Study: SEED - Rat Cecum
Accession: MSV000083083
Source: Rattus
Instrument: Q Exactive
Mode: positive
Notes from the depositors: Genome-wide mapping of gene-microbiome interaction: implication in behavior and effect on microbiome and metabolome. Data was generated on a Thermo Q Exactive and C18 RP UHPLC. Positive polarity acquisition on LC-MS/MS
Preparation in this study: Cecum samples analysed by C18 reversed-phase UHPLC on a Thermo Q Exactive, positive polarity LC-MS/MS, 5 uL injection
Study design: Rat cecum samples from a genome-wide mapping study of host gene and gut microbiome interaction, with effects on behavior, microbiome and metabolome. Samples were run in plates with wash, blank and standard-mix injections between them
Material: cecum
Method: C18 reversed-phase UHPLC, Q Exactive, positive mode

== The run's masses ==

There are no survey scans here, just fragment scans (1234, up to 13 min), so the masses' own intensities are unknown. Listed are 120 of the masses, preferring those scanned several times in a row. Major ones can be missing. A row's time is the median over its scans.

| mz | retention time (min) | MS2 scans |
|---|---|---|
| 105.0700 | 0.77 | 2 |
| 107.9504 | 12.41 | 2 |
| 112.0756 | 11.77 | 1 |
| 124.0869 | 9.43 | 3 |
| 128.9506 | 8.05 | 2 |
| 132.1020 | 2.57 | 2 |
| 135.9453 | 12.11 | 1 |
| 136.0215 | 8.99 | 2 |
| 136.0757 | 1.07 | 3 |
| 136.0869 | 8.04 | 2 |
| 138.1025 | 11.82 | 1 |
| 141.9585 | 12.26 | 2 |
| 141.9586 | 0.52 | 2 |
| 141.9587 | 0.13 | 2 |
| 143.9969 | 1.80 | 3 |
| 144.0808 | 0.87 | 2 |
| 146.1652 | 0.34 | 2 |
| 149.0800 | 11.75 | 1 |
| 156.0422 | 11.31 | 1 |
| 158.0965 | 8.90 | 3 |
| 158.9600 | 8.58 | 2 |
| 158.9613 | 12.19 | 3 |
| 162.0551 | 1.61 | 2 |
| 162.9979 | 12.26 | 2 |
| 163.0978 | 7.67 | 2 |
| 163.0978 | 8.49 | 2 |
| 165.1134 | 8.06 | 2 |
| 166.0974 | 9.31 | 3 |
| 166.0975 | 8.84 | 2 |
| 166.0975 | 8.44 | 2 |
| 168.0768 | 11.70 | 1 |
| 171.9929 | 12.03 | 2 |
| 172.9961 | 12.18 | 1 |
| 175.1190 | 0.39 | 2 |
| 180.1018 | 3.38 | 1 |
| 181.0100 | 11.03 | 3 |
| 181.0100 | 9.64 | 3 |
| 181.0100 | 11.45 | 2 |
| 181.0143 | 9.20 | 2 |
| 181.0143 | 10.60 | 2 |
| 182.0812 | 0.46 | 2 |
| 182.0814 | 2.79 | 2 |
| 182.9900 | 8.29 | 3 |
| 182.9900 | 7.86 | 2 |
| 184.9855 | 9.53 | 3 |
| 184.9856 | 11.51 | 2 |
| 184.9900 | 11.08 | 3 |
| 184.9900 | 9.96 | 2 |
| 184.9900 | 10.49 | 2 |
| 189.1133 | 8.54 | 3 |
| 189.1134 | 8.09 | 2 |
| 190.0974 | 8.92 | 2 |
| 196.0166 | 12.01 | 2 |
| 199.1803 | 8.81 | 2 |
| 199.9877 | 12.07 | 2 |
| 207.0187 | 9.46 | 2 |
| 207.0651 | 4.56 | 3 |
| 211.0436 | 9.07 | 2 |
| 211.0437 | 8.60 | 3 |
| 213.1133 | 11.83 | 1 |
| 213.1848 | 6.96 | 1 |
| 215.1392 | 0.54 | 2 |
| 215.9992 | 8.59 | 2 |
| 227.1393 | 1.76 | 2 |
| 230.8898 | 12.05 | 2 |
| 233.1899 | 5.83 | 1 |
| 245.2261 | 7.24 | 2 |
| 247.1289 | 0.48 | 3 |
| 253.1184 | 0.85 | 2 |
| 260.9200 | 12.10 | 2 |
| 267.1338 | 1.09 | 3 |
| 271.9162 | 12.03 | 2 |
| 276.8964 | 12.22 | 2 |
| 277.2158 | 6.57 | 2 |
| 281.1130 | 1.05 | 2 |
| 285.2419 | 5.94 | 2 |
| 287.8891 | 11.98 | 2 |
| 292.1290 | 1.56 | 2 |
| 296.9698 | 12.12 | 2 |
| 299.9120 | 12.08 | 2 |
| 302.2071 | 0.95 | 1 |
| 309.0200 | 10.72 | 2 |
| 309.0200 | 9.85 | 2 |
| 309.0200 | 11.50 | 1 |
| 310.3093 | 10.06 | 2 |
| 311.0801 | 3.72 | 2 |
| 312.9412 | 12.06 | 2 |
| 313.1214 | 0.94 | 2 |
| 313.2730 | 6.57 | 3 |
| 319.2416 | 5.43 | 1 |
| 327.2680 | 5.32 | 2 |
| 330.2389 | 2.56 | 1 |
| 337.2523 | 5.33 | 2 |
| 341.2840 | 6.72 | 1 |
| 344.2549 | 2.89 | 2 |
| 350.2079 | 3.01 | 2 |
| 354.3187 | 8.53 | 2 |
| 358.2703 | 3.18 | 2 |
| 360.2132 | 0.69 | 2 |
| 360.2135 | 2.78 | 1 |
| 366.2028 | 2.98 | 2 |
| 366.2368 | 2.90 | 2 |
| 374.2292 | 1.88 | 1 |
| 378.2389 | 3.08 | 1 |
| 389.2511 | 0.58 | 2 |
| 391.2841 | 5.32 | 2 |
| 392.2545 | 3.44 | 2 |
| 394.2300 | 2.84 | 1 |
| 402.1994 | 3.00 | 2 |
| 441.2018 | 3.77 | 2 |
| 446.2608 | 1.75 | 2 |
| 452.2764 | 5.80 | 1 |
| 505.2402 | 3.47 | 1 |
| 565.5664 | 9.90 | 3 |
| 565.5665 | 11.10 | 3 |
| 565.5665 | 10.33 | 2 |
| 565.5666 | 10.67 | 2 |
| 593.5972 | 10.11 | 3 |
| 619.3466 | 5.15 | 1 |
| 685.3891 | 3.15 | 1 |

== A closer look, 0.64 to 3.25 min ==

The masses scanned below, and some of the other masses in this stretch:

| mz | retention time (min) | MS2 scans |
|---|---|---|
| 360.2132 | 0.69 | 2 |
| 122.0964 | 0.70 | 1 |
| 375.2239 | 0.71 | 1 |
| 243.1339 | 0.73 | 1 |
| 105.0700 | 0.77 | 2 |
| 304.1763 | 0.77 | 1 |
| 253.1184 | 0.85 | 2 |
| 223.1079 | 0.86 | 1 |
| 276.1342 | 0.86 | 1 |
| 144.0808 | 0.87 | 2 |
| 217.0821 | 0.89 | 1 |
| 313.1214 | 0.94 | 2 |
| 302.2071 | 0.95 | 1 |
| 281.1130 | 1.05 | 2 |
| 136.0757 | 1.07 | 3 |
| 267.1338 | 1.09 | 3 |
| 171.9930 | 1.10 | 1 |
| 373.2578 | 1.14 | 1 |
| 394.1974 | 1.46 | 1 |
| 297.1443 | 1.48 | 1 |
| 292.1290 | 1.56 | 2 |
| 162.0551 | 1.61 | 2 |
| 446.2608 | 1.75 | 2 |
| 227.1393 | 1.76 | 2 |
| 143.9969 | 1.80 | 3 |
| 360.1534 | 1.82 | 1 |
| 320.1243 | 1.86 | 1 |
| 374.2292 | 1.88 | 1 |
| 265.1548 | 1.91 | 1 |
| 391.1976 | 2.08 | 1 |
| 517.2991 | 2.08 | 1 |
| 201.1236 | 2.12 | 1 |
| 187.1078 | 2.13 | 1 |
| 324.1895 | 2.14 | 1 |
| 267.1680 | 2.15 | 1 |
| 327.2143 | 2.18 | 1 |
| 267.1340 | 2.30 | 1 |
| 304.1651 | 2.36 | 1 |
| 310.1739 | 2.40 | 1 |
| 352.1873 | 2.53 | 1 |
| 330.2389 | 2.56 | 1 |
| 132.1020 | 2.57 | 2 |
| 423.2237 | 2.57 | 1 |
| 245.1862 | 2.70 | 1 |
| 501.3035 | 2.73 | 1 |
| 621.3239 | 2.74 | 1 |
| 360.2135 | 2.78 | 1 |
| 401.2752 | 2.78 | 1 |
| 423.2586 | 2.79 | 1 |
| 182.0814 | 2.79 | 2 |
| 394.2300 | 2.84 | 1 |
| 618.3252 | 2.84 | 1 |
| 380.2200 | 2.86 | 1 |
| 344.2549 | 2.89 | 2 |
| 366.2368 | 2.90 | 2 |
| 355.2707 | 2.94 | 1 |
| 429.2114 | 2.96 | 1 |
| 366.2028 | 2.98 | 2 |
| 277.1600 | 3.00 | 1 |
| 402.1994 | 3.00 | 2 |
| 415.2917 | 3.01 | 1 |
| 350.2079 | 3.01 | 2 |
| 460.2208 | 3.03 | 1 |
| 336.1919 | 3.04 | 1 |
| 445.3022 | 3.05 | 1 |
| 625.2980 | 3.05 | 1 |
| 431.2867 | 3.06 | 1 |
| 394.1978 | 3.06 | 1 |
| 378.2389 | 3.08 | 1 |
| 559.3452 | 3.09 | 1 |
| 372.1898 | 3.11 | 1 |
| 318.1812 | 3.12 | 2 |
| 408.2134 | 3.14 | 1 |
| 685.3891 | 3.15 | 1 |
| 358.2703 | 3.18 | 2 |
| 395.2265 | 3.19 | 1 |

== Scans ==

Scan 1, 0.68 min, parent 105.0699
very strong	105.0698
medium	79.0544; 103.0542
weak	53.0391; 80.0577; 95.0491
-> Assigned ions: 79.0544 C6H7+, 53.0391 C4H5+. Composition C8H9+; not identified further. Confidence 1.00.

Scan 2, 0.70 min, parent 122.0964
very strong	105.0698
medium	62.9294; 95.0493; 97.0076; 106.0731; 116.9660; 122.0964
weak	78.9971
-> Composition C8H12N+; not identified further. Confidence 1.00. Likely class: Benzene and substituted derivatives.

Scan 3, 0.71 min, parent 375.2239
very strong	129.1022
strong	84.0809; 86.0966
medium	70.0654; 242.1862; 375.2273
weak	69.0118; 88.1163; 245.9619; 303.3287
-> Tentatively Asp-Lys-Leu, CC(C)CC(NC(=O)C(CCCCN)NC(=O)C(N)CC(=O)O)C(=O)O or a related isomer (C16H30N4O6, [M+H]+). Confidence 0.51. Likely class: Polypeptides.

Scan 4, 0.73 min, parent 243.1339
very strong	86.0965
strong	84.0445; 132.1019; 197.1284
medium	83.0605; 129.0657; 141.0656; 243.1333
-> Ion C11H19N2O4+, likely [M+H]+ of C11H18N2O4; structure open. Confidence 0.82. Likely class: Carboxylic acids and derivatives.
Possible structures for C11H18N2O4 [M+H]+ (probability): 3-(5-butan-2-yl-3,6-dioxopiperazin-2-yl)propanoic acid, CCC(C)C1NC(=O)C(CCC(=O)O)NC1=O (0.07); PyroglutamylIsoleucine, CCC(C)C(NC(=O)C1CCC(=O)N1)C(=O)O (0.06); Pyroglutamylleucine, CC(C)CC(NC(=O)C1CCC(=O)N1)C(=O)O (0.05); none of these (0.82)

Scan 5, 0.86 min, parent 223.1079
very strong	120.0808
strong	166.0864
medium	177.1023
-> [M+H]+ of Glycyl-L-phenylalanine (C11H14N2O3); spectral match. NCC(=O)NC(Cc1ccccc1)C(=O)O. Compound class: Carboxylic acids and derivatives.

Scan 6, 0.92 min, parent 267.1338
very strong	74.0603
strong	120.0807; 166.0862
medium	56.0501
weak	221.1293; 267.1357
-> Marker ions: 120.0807 phenylalanine immonium. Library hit: H-Thr-Phe-OH; C13H18N2O4; [M+H]+; C(C)(O)C(N)C(=O)NC(Cc1ccccc1)C(=O)O. Belongs to Carboxylic acids and derivatives.

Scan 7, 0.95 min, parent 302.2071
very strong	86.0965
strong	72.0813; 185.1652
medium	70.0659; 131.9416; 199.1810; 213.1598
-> Tentatively Ile-Val-Ala, CCC(C)C(N)C(=O)NC(C(=O)NC(C)C(=O)O)C(C)C or a related isomer (C14H27N3O4, [M+H]+). Confidence 0.51. Likely class: Polypeptides.
Possible structures for C14H27N3O4 [M+H]+ (probability): Ile-Val-Ala, CCC(C)C(N)C(=O)NC(C(=O)NC(C)C(=O)O)C(C)C (0.24); Val-Ile-Ala, CCC(C)C(NC(=O)C(N)C(C)C)C(=O)NC(C)C(=O)O (0.04); Leu-Val-Ala, CC(C)CC(N)C(=O)NC(C(=O)NC(C)C(=O)O)C(C)C (0.03); none of these (0.69)

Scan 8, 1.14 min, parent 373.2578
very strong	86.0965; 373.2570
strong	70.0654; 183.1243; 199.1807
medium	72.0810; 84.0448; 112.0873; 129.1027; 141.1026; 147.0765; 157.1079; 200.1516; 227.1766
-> Fragments with one fitting formula: 129.1027 C6H13N2O+, 86.0965 C5H12N+, 84.0448 C4H6NO+, 72.0810 C4H10N+, 70.0654 C4H8N+. Possible markers: 86.0965 (leucine or isoleucine immonium), 70.0654 (proline immonium).

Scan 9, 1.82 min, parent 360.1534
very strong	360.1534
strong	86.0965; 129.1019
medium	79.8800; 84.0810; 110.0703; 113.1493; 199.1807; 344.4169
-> Fragments with one fitting formula: 86.0965 C5H12N+, 84.0810 C5H10N+. Possible markers: 86.0965 (leucine or isoleucine immonium), 84.0810 (lysine or pipecolate immonium).

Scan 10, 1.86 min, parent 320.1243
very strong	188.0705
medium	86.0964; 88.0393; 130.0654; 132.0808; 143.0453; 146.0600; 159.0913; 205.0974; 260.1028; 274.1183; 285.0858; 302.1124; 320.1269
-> Fragment formulas: 205.0974 C11H13N2O2+, 188.0705 C11H10NO2+, 146.0600 C9H8NO+, 143.0453 C5H7N2O3+, 130.0654 C9H8N+, 88.0393 C3H6NO2+. [M+H]+ of C15H17N3O5; probably aspartyltryptophan, NC(CC(=O)O)C(=O)NC(Cc1c[nH]c2ccccc12)C(=O)O or a near isomer. Confidence 0.72. Likely class: Carboxylic acids and derivatives.

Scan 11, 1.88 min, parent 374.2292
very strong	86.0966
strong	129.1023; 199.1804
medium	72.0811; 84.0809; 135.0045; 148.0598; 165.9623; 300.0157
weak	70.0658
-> Fragment formulas: 199.1804 C11H23N2O+, 129.1023 C6H13N2O+, 86.0966 C5H12N+, 84.0809 C5H10N+. Tentatively Ile-Ile-Glu, CCC(C)C(N)C(=O)NC(C(=O)NC(CCC(=O)O)C(=O)O)C(C)CC or a related isomer (C17H31N3O6, [M+H]+). Confidence 0.51.
Possible structures for C17H31N3O6 [M+H]+ (probability): Ile-Ile-Glu, CCC(C)C(N)C(=O)NC(C(=O)NC(CCC(=O)O)C(=O)O)C(C)CC (0.16); Leu-Leu-Glu, CC(C)CC(N)C(=O)NC(CC(C)C)C(=O)NC(CCC(=O)O)C(=O)O (0.10); Ile-Leu-Glu, CCC(C)C(N)C(=O)NC(CC(C)C)C(=O)NC(CCC(=O)O)C(=O)O (0.07); Leu-Ile-Glu, CCC(C)C(NC(=O)C(N)CC(C)C)C(=O)NC(CCC(=O)O)C(=O)O (0.05); none of these (0.62)

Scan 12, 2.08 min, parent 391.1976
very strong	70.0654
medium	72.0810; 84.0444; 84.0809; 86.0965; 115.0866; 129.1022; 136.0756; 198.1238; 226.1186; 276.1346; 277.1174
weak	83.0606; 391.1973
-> [M+H]+ of C19H26N4O5; probably Pro-Gln-Phe, NC(=O)CCC(NC(=O)C1CCCN1)C(=O)NC(Cc1ccccc1)C(=O)O or a near isomer. Confidence 0.75. Likely class: Carboxylic acids and derivatives.

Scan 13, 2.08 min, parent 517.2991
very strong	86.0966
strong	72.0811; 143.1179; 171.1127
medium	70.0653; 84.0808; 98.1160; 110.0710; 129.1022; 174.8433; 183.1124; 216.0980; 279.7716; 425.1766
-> Fragments with one fitting formula: 171.1127 C8H15N2O2+, 143.1179 C7H15N2O+, 86.0966 C5H12N+, 84.0808 C5H10N+, 72.0811 C4H10N+. Possible markers: 86.0966 (leucine or isoleucine immonium).

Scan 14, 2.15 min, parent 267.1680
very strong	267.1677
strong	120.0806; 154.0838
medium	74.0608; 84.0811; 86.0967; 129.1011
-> Ion C12H24N2NaO3+, likely [M+Na]+ of C12H24N2O3; structure open. Confidence 0.92. Likely class: Carboxylic acids and derivatives.
Possible structures for C12H24N2O3 [M+Na]+ (probability): Isoleucylisoleucine, CCC(C)C(N)C(=O)NC(C(=O)O)C(C)CC (0.06); H-Ile-Leu-OH, CCC(C)C(N)C(=O)NC(CC(C)C)C(=O)O (0.04); Leucylleucine, CC(C)CC(N)C(=O)NC(CC(C)C)C(=O)O (0.04); none of these (0.86)

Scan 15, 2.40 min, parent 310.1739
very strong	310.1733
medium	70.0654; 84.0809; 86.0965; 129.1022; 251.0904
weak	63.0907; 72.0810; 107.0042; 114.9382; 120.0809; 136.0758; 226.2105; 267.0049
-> Ion C13H25N3NaO4+, likely [M+Na]+ of C13H25N3O4; structure open. A better scan would help confirm this. Confidence 0.86.

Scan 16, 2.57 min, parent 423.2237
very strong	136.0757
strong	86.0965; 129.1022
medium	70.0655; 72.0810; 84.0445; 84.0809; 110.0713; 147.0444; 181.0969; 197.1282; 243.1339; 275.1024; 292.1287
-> Tentatively Tyr-Gln-Leu, CC(C)CC(NC(=O)C(CCC(N)=O)NC(=O)C(N)Cc1ccc(O)cc1)C(=O)O or a related isomer (C20H30N4O6, [M+H]+). Confidence 0.52. Likely class: Carboxylic acids and derivatives.
Possible structures for C20H30N4O6 [M+H]+ (probability): Tyr-Gln-Leu, CC(C)CC(NC(=O)C(CCC(N)=O)NC(=O)C(N)Cc1ccc(O)cc1)C(=O)O (0.34); Tyr-Gln-Ile, CCC(C)C(NC(=O)C(CCC(N)=O)NC(=O)C(N)Cc1ccc(O)cc1)C(=O)O (0.11); none of these (0.55)

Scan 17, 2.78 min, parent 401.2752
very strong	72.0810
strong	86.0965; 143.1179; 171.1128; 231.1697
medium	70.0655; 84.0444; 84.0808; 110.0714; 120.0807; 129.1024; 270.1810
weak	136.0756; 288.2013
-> Tentatively CCC(C)C(NC(=O)C(NC(=O)C(C)NC(=O)C(N)C(C)C)C(C)C)C(=O)O or a related isomer (C19H36N4O5, [M+H]+). Confidence 0.51.

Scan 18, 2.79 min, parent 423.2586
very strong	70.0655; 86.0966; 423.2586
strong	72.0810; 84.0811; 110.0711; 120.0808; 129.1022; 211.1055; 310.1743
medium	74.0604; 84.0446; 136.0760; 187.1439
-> Elutes with scan 17, and the two masses fit one molecule, C19H36N4O5, as [M+H]+ there and [M+Na]+ here. So this ion is probably C19H36N4NaO5+.

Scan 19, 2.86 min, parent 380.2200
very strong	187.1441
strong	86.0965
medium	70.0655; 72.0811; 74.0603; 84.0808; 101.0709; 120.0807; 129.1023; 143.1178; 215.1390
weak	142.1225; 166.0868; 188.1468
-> Peaks explained: 215.1390 C10H19N2O3+, 187.1441 C9H19N2O2+, 101.0709 C4H9N2O+, 86.0965 C5H12N+. Ion C19H30N3O5+, likely [M+H]+ of C19H29N3O5; structure open. Confidence 1.00. Likely class: Polypeptides.
Possible structures for C19H29N3O5 [M+H]+ (probability): Thr-Ile-Phe, CCC(C)C(NC(=O)C(N)C(C)O)C(=O)NC(Cc1ccccc1)C(=O)O (0.44); Thr-Leu-Phe, CC(C)CC(NC(=O)C(N)C(C)O)C(=O)NC(Cc1ccccc1)C(=O)O (0.07); none of these (0.49)

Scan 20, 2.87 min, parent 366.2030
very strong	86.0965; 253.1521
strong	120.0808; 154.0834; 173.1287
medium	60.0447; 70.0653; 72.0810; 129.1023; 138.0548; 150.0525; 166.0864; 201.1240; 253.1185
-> Assigned ions: 173.1287 C8H17N2O2+, 166.0864 C9H12NO2+, 120.0808 C8H10N+, 86.0965 C5H12N+. Ion C18H28N3O5+, likely [M+H]+ of C18H27N3O5; structure open. Confidence 0.98. Likely class: Polypeptides.
Possible structures for C18H27N3O5 [M+H]+ (probability): Ile-Ser-Phe, CCC(C)C(N)C(=O)NC(CO)C(=O)NC(Cc1ccccc1)C(=O)O (0.50); Leu-Ser-Phe, CC(C)CC(N)C(=O)NC(CO)C(=O)NC(Cc1ccccc1)C(=O)O (0.12); none of these (0.38)

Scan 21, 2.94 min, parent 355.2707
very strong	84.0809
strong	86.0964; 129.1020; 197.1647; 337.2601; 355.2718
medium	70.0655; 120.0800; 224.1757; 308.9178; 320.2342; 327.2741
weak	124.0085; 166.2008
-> Precursor loses H2O to 337.2601. Fragments: 197.1647 C11H21N2O+, 86.0964 C5H12N+, 84.0809 C5H10N+. Ion C18H35N4O3+, likely [M+H]+ of C18H34N4O3; structure open. Confidence 0.70.

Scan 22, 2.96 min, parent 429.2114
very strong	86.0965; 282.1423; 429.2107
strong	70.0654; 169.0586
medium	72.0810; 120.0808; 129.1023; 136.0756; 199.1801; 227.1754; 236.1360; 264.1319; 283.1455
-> Assigned ions: 282.1423 C11H21N3NaO4+, 169.0586 C5H10N2NaO3+, 86.0965 C5H12N+, 70.0654 C4H8N+. Ion C20H30N4NaO5+, likely [M+Na]+ of C20H30N4O5; structure open. Confidence 0.93. Likely class: Polypeptides.

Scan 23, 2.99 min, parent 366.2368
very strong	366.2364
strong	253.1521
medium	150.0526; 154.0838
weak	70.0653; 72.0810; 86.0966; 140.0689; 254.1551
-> Ion C17H33N3NaO4+, likely [M+Na]+ of C17H33N3O4; structure open. Confidence 0.92.

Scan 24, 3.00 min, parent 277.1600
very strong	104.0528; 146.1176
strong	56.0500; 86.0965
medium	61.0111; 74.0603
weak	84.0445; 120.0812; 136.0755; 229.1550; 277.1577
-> Fragments with one fitting formula: 146.1176 C7H16NO2+, 86.0965 C5H12N+, 74.0603 C3H8NO+, 56.0500 C3H6N+. Possible markers: 86.0965 (leucine or isoleucine immonium).

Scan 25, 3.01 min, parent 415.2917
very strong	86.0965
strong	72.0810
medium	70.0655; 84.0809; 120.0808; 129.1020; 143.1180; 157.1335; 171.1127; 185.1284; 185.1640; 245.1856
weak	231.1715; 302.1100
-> Fragment formulas: 185.1284 C9H17N2O2+, 86.0965 C5H12N+, 72.0810 C4H10N+. Ion C20H39N4O5+, likely [M+H]+ of C20H38N4O5; structure open. Confidence 0.94. Likely class: Polypeptides.
Possible structures for C20H38N4O5 [M+H]+ (probability): CCC(C)C(NC(=O)C(NC(=O)C(NC(=O)C(C)N)C(C)CC)C(C)C)C(=O)O (in silico) (0.07); CCC(C)C(NC(=O)C(C)N)C(=O)NC(C(=O)NC(CC(C)C)C(=O)O)C(C)C (in silico) (0.03); none of these (0.90)

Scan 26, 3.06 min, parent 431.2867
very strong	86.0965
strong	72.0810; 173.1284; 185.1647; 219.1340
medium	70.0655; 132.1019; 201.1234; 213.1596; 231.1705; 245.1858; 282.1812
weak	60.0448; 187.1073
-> Assigned product ions: 86.0965 C5H12N+, 72.0810 C4H10N+. Ion C20H39N4O6+, likely [M+H]+ of C20H38N4O6; structure open. Confidence 0.99. Likely class: Polypeptides.

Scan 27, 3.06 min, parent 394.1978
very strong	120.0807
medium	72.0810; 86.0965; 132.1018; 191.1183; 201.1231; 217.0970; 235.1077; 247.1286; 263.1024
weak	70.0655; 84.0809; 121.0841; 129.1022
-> Ion C19H28N3O6+, likely [M+H]+ of C19H27N3O6; structure open. Confidence 0.99. Likely class: Polypeptides.
Possible structures for C19H27N3O6 [M+H]+ (probability): Phe-Asp-Ile, CCC(C)C(NC(=O)C(CC(=O)O)NC(=O)C(N)Cc1ccccc1)C(=O)O (0.19); Phe-Asp-Leu, CC(C)CC(NC(=O)C(CC(=O)O)NC(=O)C(N)Cc1ccccc1)C(=O)O (0.13); none of these (0.68)

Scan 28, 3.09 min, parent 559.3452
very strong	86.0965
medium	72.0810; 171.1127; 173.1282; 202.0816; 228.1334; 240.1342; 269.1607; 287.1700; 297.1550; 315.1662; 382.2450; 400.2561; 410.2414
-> Ion C25H47N6O8+, likely [M+H]+ of C25H46N6O8; structure open. Confidence 0.99. Likely class: Carboxylic acids and derivatives.

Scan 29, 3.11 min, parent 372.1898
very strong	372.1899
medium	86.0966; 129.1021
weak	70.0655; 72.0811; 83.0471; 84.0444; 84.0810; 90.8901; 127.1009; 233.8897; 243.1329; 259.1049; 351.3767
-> Tentatively Leu-Ala-Phe, CC(C)CC(N)C(=O)NC(C)C(=O)NC(Cc1ccccc1)C(=O)O or a related isomer (C18H27N3O4, [M+Na]+). This ion alone may not settle the call. Confidence 0.50.

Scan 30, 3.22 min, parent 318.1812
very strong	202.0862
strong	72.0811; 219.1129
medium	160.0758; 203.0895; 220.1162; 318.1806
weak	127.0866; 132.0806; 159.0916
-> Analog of Val-trp (CC(C)C(N)C(=O)NC(Cc1c[nH]c2ccccc12)C(=O)O); mass difference +14.0157, +CH2. Formula C17H23N3O3, [M+H]+. Most simply one more CH2 (methylated form or homolog), position undetermined. Treat the relationship as a lead only.

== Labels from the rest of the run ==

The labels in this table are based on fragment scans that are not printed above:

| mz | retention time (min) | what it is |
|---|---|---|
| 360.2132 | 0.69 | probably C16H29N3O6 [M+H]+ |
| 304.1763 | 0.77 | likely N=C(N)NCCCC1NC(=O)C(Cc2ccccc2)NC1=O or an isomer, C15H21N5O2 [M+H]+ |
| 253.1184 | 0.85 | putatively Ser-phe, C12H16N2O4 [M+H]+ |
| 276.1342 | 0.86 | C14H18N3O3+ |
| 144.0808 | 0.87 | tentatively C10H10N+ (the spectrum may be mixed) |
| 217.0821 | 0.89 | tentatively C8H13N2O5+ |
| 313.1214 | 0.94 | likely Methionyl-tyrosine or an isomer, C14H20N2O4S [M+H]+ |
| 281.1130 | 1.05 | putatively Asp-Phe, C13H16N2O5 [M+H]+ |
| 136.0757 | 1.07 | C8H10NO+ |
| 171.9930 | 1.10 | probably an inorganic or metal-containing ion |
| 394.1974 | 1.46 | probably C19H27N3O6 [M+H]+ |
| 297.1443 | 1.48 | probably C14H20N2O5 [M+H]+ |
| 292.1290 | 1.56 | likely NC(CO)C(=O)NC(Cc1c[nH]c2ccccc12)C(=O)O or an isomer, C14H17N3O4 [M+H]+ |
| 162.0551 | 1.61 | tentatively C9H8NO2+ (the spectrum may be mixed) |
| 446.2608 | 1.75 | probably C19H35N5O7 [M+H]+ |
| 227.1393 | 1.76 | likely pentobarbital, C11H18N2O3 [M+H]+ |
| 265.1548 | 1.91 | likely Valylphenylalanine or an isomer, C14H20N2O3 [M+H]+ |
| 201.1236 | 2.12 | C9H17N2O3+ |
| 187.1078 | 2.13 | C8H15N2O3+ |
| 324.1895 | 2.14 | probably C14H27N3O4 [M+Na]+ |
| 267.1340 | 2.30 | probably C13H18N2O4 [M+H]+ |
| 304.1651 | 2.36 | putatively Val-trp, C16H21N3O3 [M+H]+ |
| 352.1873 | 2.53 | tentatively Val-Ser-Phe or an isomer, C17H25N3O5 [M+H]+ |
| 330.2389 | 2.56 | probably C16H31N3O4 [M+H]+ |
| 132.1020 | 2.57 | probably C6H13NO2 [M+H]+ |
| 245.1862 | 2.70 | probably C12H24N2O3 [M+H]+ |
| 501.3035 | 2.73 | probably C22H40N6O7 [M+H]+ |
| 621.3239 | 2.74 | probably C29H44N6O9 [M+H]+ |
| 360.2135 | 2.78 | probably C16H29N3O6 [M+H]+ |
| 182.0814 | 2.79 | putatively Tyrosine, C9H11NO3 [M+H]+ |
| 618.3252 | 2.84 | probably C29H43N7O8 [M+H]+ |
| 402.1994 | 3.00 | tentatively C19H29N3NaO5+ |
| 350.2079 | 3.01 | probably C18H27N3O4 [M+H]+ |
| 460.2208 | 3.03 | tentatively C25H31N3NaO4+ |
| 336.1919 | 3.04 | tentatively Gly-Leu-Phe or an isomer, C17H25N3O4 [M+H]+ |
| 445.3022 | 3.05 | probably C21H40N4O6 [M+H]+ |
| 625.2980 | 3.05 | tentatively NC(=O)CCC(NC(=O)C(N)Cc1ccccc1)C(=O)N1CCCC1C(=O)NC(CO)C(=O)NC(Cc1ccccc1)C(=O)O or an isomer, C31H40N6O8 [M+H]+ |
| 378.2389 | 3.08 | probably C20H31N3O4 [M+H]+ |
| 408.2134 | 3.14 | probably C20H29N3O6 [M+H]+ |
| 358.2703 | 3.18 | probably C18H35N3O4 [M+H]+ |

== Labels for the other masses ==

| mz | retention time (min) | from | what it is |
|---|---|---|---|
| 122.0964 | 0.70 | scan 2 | C8H12N+ |
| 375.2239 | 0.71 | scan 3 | tentatively Asp-Lys-Leu or an isomer, C16H30N4O6 [M+H]+ |
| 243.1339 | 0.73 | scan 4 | probably C11H18N2O4 [M+H]+ |
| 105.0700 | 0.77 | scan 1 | C8H9+ |
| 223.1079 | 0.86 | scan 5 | putatively Glycyl-L-phenylalanine, C11H14N2O3 [M+H]+ |
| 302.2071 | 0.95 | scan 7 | tentatively Ile-Val-Ala or an isomer, C14H27N3O4 [M+H]+ |
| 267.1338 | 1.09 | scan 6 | putatively H-Thr-Phe-OH, C13H18N2O4 [M+H]+ |
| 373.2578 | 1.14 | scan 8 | unknown |
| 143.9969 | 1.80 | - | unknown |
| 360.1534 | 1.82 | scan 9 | unknown |
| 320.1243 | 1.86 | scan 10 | likely aspartyltryptophan or an isomer, C15H17N3O5 [M+H]+ |
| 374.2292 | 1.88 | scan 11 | tentatively Ile-Ile-Glu or an isomer, C17H31N3O6 [M+H]+ |
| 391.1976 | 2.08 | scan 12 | likely Pro-Gln-Phe or an isomer, C19H26N4O5 [M+H]+ |
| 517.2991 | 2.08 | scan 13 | unknown |
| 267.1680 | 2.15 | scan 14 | probably C12H24N2O3 [M+Na]+ |
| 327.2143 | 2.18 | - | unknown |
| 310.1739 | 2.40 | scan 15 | probably C13H25N3O4 [M+Na]+ |
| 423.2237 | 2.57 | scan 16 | tentatively Tyr-Gln-Leu or an isomer, C20H30N4O6 [M+H]+ |
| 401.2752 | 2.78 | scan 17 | tentatively CCC(C)C(NC(=O)C(NC(=O)C(C)NC(=O)C(N)C(C)C)C(C)C)C(=O)O or an isomer, C19H36N4O5 [M+H]+ |
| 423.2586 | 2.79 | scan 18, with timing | probably [M+Na]+ of the molecule that gives 401.2752 (C19H36N4O5) |
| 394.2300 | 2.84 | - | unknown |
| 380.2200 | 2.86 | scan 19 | probably C19H29N3O5 [M+H]+ |
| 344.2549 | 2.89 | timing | probably [M+H]+ of the molecule that gives 366.2368 (C17H33N3O4) |
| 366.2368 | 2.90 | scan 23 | probably C17H33N3O4 [M+Na]+ |
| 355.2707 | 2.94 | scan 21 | probably C18H34N4O3 [M+H]+ |
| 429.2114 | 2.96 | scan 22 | probably C20H30N4O5 [M+Na]+ |
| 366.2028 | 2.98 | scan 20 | probably C18H27N3O5 [M+H]+ |
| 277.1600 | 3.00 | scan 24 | unknown |
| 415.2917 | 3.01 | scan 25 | probably C20H38N4O5 [M+H]+ |
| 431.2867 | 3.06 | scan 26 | probably C20H38N4O6 [M+H]+ |
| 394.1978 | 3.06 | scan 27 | probably C19H27N3O6 [M+H]+ |
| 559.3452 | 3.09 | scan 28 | probably C25H46N6O8 [M+H]+ |
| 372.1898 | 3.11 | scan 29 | tentatively Leu-Ala-Phe or an isomer, C18H27N3O4 [M+Na]+ |
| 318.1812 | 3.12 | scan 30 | probably C17H23N3O3 [M+H]+ |
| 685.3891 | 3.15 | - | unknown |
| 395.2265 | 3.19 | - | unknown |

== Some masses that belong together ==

- At 2.78 min, 2 masses probably come from one molecule, tentatively CCC(C)C(NC(=O)C(NC(=O)C(C)NC(=O)C(N)C(C)C)C(C)C)C(=O)O or an isomer (C19H36N4O5): 401.2752 [M+H]+ and 423.2586 [M+Na]+.
- At 2.90 min, 2 masses probably come from one molecule, C17H33N3O4: 366.2368 [M+Na]+ and 344.2549 [M+H]+.